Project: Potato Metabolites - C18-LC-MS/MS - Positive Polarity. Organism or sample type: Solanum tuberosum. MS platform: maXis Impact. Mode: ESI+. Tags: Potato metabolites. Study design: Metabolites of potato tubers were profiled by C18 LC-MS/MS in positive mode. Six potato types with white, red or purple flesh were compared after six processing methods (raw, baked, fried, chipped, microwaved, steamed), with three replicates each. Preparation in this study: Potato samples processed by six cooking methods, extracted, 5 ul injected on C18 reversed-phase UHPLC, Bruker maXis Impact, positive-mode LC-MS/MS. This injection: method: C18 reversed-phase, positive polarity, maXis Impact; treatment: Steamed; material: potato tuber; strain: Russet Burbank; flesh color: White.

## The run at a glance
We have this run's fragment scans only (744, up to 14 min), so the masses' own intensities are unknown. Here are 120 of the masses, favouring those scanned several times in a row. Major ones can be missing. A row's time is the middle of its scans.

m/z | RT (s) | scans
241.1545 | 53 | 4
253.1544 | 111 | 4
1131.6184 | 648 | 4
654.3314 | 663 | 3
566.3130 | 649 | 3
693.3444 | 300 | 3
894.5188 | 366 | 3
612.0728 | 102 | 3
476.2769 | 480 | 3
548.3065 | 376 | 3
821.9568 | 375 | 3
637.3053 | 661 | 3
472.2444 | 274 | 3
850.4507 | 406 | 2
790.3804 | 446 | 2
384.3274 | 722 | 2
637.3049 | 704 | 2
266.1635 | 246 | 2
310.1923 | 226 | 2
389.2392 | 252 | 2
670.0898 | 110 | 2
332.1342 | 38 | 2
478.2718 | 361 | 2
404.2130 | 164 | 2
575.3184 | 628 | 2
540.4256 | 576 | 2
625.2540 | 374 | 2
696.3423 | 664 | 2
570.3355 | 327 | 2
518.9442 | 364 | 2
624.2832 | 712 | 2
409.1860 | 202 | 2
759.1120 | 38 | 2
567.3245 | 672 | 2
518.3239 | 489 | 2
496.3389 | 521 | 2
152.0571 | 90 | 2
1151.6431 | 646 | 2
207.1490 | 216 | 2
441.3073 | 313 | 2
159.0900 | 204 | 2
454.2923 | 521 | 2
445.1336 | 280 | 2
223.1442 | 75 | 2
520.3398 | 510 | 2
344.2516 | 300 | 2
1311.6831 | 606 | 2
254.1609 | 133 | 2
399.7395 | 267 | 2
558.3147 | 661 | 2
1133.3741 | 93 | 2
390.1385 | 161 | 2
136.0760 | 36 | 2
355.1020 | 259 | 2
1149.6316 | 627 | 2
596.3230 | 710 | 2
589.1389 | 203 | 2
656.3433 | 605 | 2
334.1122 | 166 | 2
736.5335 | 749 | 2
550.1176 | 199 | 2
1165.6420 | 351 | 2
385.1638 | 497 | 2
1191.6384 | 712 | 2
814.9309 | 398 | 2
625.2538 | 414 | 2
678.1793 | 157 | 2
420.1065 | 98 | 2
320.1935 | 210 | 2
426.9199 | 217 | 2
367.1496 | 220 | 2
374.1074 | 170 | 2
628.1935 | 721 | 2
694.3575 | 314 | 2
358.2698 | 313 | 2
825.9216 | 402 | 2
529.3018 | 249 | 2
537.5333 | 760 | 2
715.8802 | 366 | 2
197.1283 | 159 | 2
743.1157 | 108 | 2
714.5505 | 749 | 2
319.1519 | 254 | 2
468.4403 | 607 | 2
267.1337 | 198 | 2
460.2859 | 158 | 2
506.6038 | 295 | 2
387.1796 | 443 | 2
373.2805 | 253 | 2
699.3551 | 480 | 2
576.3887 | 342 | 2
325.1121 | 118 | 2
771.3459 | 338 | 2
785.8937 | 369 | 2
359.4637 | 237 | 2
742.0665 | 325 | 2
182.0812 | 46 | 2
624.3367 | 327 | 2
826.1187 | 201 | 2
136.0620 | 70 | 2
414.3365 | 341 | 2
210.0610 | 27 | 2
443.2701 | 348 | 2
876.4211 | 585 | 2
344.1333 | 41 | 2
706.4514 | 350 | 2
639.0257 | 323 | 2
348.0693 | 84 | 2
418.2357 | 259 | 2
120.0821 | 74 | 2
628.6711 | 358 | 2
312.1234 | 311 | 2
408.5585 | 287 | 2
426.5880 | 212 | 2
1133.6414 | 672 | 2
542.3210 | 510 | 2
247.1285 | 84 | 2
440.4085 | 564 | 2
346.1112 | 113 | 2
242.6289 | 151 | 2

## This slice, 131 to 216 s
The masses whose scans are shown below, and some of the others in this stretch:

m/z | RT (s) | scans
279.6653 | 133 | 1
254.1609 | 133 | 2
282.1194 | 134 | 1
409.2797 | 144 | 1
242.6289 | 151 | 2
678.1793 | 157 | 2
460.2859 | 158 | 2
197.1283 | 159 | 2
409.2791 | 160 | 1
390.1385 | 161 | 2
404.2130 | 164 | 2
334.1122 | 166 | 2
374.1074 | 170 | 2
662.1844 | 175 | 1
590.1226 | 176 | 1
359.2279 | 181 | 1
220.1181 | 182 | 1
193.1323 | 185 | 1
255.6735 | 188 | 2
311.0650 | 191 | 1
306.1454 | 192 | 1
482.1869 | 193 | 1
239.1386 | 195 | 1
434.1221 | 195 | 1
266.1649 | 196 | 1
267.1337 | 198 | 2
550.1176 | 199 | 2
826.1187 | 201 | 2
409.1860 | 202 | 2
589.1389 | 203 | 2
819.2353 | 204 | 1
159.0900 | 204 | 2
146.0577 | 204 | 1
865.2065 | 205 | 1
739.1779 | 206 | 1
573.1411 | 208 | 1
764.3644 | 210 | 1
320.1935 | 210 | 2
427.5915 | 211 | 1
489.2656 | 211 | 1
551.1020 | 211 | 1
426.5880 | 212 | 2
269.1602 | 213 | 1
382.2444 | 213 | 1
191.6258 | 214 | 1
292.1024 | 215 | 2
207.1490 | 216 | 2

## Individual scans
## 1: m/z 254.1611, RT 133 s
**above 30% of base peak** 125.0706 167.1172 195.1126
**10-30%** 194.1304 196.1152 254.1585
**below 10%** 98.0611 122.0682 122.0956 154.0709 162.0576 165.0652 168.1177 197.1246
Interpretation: Ion C11H20N5O2+, likely [M+H]+ of C11H19N5O2; structure open. (p = 0.74). Class: Carboxylic acids and derivatives.
Structure candidates for C11H19N5O2 [M+H]+, most likely first:
Verpacamide A, NC(N)=NCCCC1NC(=O)C2CCCN2C1=O (39%)
other (61%)
Peaks:
254.1585: C11H20N5O2+ precursor
195.1126: C10H15N2O2+
167.1172: C9H15N2O+
165.0652: C8H9N2O2+
125.0706: C6H9N2O+
122.0956: C8H12N+

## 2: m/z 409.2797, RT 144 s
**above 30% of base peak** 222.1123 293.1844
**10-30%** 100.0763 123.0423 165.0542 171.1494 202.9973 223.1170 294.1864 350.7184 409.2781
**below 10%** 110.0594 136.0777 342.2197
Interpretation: Fragments with one fitting formula: 171.1494 C9H19N2O+, 100.0763 C5H10NO+.

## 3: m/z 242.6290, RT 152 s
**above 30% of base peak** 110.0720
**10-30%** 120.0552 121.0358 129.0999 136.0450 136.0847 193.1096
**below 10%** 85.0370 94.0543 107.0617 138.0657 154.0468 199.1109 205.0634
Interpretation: No annotation.

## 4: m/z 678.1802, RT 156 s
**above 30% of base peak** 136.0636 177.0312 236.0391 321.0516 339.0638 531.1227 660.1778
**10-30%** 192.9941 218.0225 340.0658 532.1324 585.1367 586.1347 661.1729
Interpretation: Unassigned.

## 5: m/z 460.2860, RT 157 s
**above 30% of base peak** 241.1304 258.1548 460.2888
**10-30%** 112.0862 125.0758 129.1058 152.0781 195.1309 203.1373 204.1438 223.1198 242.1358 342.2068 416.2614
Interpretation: Fragments with one fitting formula: 112.0862 C5H10N3+.

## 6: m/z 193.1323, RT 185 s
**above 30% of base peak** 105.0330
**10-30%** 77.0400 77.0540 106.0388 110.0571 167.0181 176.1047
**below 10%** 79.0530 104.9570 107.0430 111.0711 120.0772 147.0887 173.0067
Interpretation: Ion C11H17N2O+, likely [M+H]+ of C11H16N2O; structure open. This scan alone may not settle the call. (p = 0.74).
Peaks:
105.0330: C7H5O+

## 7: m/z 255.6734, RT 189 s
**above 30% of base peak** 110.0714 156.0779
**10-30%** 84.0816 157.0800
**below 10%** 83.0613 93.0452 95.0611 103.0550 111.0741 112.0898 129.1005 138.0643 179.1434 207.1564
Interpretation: No annotation.

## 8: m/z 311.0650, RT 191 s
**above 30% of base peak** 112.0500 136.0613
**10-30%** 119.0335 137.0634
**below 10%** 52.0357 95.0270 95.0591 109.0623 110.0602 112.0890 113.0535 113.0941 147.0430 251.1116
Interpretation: Fragments with one fitting formula: 112.0500 C4H6N3O+, 110.0602 C6H8NO+.

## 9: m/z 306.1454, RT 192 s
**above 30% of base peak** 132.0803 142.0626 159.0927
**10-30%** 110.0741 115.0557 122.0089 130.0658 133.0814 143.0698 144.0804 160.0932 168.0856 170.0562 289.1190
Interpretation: Ion C15H20N3O4+, likely [M+H]+ of C15H19N3O4; structure open.

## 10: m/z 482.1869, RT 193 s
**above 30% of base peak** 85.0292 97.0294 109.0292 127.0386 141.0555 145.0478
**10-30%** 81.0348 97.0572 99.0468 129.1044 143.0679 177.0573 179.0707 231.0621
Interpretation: Fragments with one fitting formula: 109.0292 C6H5O2+, 85.0292 C4H5O2+.

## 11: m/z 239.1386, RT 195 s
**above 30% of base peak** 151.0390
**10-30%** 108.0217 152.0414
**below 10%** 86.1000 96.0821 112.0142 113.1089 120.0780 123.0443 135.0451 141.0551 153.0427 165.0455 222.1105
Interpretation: Ion C12H19N2O3+, likely [M+H]+ of C12H18N2O3; structure open. (p = 0.92).
Peaks:
151.0390: C8H7O3+
141.0551: C7H9O3+
123.0443: C7H7O2+

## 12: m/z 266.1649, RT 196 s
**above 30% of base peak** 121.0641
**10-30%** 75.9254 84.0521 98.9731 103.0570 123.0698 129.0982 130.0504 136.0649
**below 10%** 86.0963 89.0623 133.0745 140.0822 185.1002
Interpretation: Fragments with one fitting formula: 86.0963 C5H12N+.

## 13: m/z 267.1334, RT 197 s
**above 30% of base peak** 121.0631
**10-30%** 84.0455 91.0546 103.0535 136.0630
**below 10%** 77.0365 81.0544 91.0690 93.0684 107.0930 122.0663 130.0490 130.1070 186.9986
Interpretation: Ion formula probably C13H19N2O4+. Some main peaks are unassigned, so the spectrum may be mixed.

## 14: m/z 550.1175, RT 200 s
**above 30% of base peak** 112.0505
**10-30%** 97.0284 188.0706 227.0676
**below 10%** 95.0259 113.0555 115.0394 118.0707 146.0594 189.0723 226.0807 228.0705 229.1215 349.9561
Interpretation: Tentatively Nc1ccn(C2OC(COP(=O)(O)OC3C(O)C(CO)OC3n3ccc(=O)[nH]c3=O)C(O)C2O)c(=O)n1 or a related isomer (C18H24N5O13P, [M+H]+). (p = 0.52). Class: Pyrimidine nucleotides.
Peaks:
227.0676: C7H16O6P+
188.0706: C11H10NO2+
112.0505: C4H6N3O+
97.0284: C5H5O2+

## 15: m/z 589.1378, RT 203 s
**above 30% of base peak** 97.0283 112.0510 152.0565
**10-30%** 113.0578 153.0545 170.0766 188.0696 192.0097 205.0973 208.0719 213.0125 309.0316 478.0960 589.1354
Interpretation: Ion C19H26N8O12P+, likely [M+H]+ of C19H25N8O12P; structure open. (p = 0.74).
Peaks:
589.1354: C19H26N8O12P+ precursor
208.0719: C9H10N3O3+
205.0973: C11H13N2O2+
170.0766: C3H12N3O5+
153.0545: C8H9O3+
152.0565: C5H6N5O+
112.0510: C4H6N3O+
97.0283: C5H5O2+

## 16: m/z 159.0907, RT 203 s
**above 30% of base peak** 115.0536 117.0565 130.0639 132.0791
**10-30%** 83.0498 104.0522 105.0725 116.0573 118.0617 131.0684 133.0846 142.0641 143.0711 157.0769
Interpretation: Ion formula probably C10H11N2+. Possibly formed in the source.

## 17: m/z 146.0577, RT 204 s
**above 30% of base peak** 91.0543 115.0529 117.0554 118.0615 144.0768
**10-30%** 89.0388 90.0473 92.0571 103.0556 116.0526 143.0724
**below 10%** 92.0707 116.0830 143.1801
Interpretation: Ion formula probably C7H9NNaO+. The call may need more than this one scan. (p = 0.70).
Peaks:
91.0543: C7H7+
90.0473: C7H6+•
89.0388: C7H5+

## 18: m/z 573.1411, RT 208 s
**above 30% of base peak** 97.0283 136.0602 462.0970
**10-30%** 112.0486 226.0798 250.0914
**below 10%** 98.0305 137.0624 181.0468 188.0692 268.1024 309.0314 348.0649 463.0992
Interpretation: Ion C19H26N8O11P+, likely [M+H]+ of C19H25N8O11P; structure open. (p = 0.98). Class: Pyrimidine nucleotides.
Structure candidates for C19H25N8O11P [M+H]+, most likely first:
Nc1ccn(C2OC(COP(=O)(O)OC3C(CO)OC(n4cnc5c(N)ncnc54)C3O)C(O)C2O)c(=O)n1 (17%)
Nc1ccn(C2OC(COP(=O)(O)OC3C(O)C(CO)OC3n3cnc4c(N)ncnc43)C(O)C2O)c(=O)n1 (15%)
Nc1ccn(C2OC(CO)C(O)C2OP(=O)(O)OCC2OC(n3cnc4c(N)ncnc43)C(O)C2O)c(=O)n1 (13%)
CpA, Nc1ccn(C2OC(CO)C(OP(=O)(O)OCC3OC(n4cnc5c(N)ncnc54)C(O)C3O)C2O)c(=O)n1 (5%)
other (50%)
Peaks:
136.0602: C4H10NO4+
97.0283: C5H5O2+

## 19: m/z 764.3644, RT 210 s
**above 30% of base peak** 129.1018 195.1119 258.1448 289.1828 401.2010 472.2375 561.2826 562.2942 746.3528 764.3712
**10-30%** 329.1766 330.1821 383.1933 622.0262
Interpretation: Neutral losses: H2O to 746.3528, C8H13NO5 to 561.2826.

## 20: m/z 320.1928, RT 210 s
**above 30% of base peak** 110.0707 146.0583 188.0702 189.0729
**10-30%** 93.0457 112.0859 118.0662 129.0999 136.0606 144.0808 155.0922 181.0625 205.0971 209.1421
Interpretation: Fragments with one fitting formula: 155.0922 C6H11N4O+, 112.0859 C5H10N3+, 110.0707 C5H8N3+. Often a marker: 110.0707 (histidine immonium); isomers are possible.

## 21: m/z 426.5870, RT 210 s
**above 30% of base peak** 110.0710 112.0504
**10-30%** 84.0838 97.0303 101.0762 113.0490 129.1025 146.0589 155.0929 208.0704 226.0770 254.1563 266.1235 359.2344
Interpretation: Fragments with one fitting formula: 110.0710 C5H8N3+. Often a marker: 110.0710 (histidine immonium); isomers are possible.

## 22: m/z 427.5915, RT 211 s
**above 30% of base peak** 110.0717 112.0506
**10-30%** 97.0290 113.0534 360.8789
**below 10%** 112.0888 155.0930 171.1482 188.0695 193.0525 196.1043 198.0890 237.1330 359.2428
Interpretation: Fragments with one fitting formula: 97.0290 C5H5O2+.

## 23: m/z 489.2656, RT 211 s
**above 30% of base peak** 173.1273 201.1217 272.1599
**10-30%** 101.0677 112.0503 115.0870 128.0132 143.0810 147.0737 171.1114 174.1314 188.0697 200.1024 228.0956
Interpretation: Fragments with one fitting formula: 143.0810 C6H11N2O2+, 115.0870 C5H11N2O+, 112.0503 C4H6N3O+.

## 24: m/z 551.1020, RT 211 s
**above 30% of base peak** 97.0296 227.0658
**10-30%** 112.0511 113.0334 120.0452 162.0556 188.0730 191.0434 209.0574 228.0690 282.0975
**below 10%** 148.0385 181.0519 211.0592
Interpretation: Ion C18H24N4O14P+, likely [M+H]+ of C18H23N4O14P; structure open. (p = 0.74).
Structure candidates for C18H23N4O14P [M+H]+, most likely first:
Uridylyl-(3',5')-uridine, O=c1ccn(C2OC(COP(=O)(O)OC3C(CO)OC(n4ccc(=O)[nH]c4=O)C3O)C(O)C2O)c(=O)[nH]1 (39%)
O=c1ccn(C2OC(COP(=O)(O)OC3C(O)C(CO)OC3n3ccc(=O)[nH]c3=O)C(O)C2O)c(=O)[nH]1 (13%)
O=c1ccn(C2OC(COP(=O)(O)OCC3OC(n4ccc(=O)[nH]c4=O)C(O)C3O)C(O)C2O)c(=O)[nH]1 (9%)
other (39%)
Peaks:
282.0975: C13H16NO6+
227.0658: C9H11N2O5+
191.0434: C2H12N2O6P+
162.0556: C9H8NO2+
148.0385: C8H6NO2+
120.0452: C7H6NO+
112.0511: C4H6N3O+

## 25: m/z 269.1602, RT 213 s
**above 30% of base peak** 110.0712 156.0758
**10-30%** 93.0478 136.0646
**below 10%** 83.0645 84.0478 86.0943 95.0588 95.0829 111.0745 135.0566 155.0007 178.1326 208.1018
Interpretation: Ion C12H21N4O3+, likely [M+H]+ of C12H20N4O3; structure open. (p = 0.87). Class: Carboxylic acids and derivatives.
Peaks:
156.0758: C6H10N3O2+
110.0712: C5H8N3+

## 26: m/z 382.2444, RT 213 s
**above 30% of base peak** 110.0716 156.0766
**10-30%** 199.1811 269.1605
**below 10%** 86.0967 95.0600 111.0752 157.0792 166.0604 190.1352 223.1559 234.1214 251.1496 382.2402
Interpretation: Tentatively CCC(C)C(NC(=O)C(N)CC(C)C)C(=O)NC(Cc1cnc[nH]1)C(=O)O or a related isomer (C18H31N5O4, [M+H]+). (p = 0.52). Class: Polypeptides.
Peaks:
382.2402: C18H32N5O4+ precursor
269.1605: C12H21N4O3+
251.1496: C12H19N4O2+
199.1811: C11H23N2O+
166.0604: C7H8N3O2+
156.0766: C6H10N3O2+
110.0716: C5H8N3+
86.0967: C5H12N+

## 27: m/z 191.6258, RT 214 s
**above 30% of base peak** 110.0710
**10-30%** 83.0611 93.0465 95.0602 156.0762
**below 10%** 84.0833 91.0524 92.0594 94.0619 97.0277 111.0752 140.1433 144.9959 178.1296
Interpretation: No annotation.

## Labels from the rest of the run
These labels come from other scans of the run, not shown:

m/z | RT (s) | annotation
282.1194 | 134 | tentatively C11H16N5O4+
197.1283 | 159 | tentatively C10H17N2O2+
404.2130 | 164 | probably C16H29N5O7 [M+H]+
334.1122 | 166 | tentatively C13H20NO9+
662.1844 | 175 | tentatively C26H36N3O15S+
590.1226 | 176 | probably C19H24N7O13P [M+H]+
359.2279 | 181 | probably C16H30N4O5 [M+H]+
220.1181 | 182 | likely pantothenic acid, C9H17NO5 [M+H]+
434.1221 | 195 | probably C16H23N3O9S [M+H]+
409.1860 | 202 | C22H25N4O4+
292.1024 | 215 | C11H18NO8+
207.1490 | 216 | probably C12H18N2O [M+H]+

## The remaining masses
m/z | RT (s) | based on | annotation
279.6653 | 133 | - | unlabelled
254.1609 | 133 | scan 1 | probably C11H19N5O2 [M+H]+
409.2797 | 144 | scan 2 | unlabelled
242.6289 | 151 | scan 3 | unlabelled
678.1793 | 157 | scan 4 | unlabelled
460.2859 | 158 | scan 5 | unlabelled
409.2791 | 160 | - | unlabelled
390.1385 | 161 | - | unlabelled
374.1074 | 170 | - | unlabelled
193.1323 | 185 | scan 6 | probably C11H16N2O [M+H]+
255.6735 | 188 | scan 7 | unlabelled
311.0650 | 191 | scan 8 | unlabelled
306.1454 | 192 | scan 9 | probably C15H19N3O4 [M+H]+
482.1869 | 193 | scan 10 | unlabelled
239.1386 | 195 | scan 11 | probably C12H18N2O3 [M+H]+
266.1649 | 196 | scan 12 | unlabelled
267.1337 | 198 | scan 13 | tentatively C13H19N2O4+ (the spectrum may be mixed)
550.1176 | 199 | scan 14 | tentatively Nc1ccn(C2OC(COP(=O)(O)OC3C(O)C(CO)OC3n3ccc(=O)[nH]c3=O)C(O)C2O)c(=O)n1 or an isomer, C18H24N5O13P [M+H]+
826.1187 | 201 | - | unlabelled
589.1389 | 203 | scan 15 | probably C19H25N8O12P [M+H]+
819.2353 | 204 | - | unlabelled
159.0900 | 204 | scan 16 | tentatively C10H11N2+
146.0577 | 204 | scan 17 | tentatively C7H9NNaO+
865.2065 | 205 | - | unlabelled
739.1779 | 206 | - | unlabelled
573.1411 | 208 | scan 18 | probably C19H25N8O11P [M+H]+
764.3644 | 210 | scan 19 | unlabelled
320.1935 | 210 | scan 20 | unlabelled
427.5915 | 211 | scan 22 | unlabelled
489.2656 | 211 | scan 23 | unlabelled
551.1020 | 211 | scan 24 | probably C18H23N4O14P [M+H]+
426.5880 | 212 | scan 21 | unlabelled
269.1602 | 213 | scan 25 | probably C12H20N4O3 [M+H]+
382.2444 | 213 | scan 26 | tentatively CCC(C)C(NC(=O)C(N)CC(C)C)C(=O)NC(Cc1cnc[nH]1)C(=O)O or an isomer, C18H31N5O4 [M+H]+
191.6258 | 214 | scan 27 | unlabelled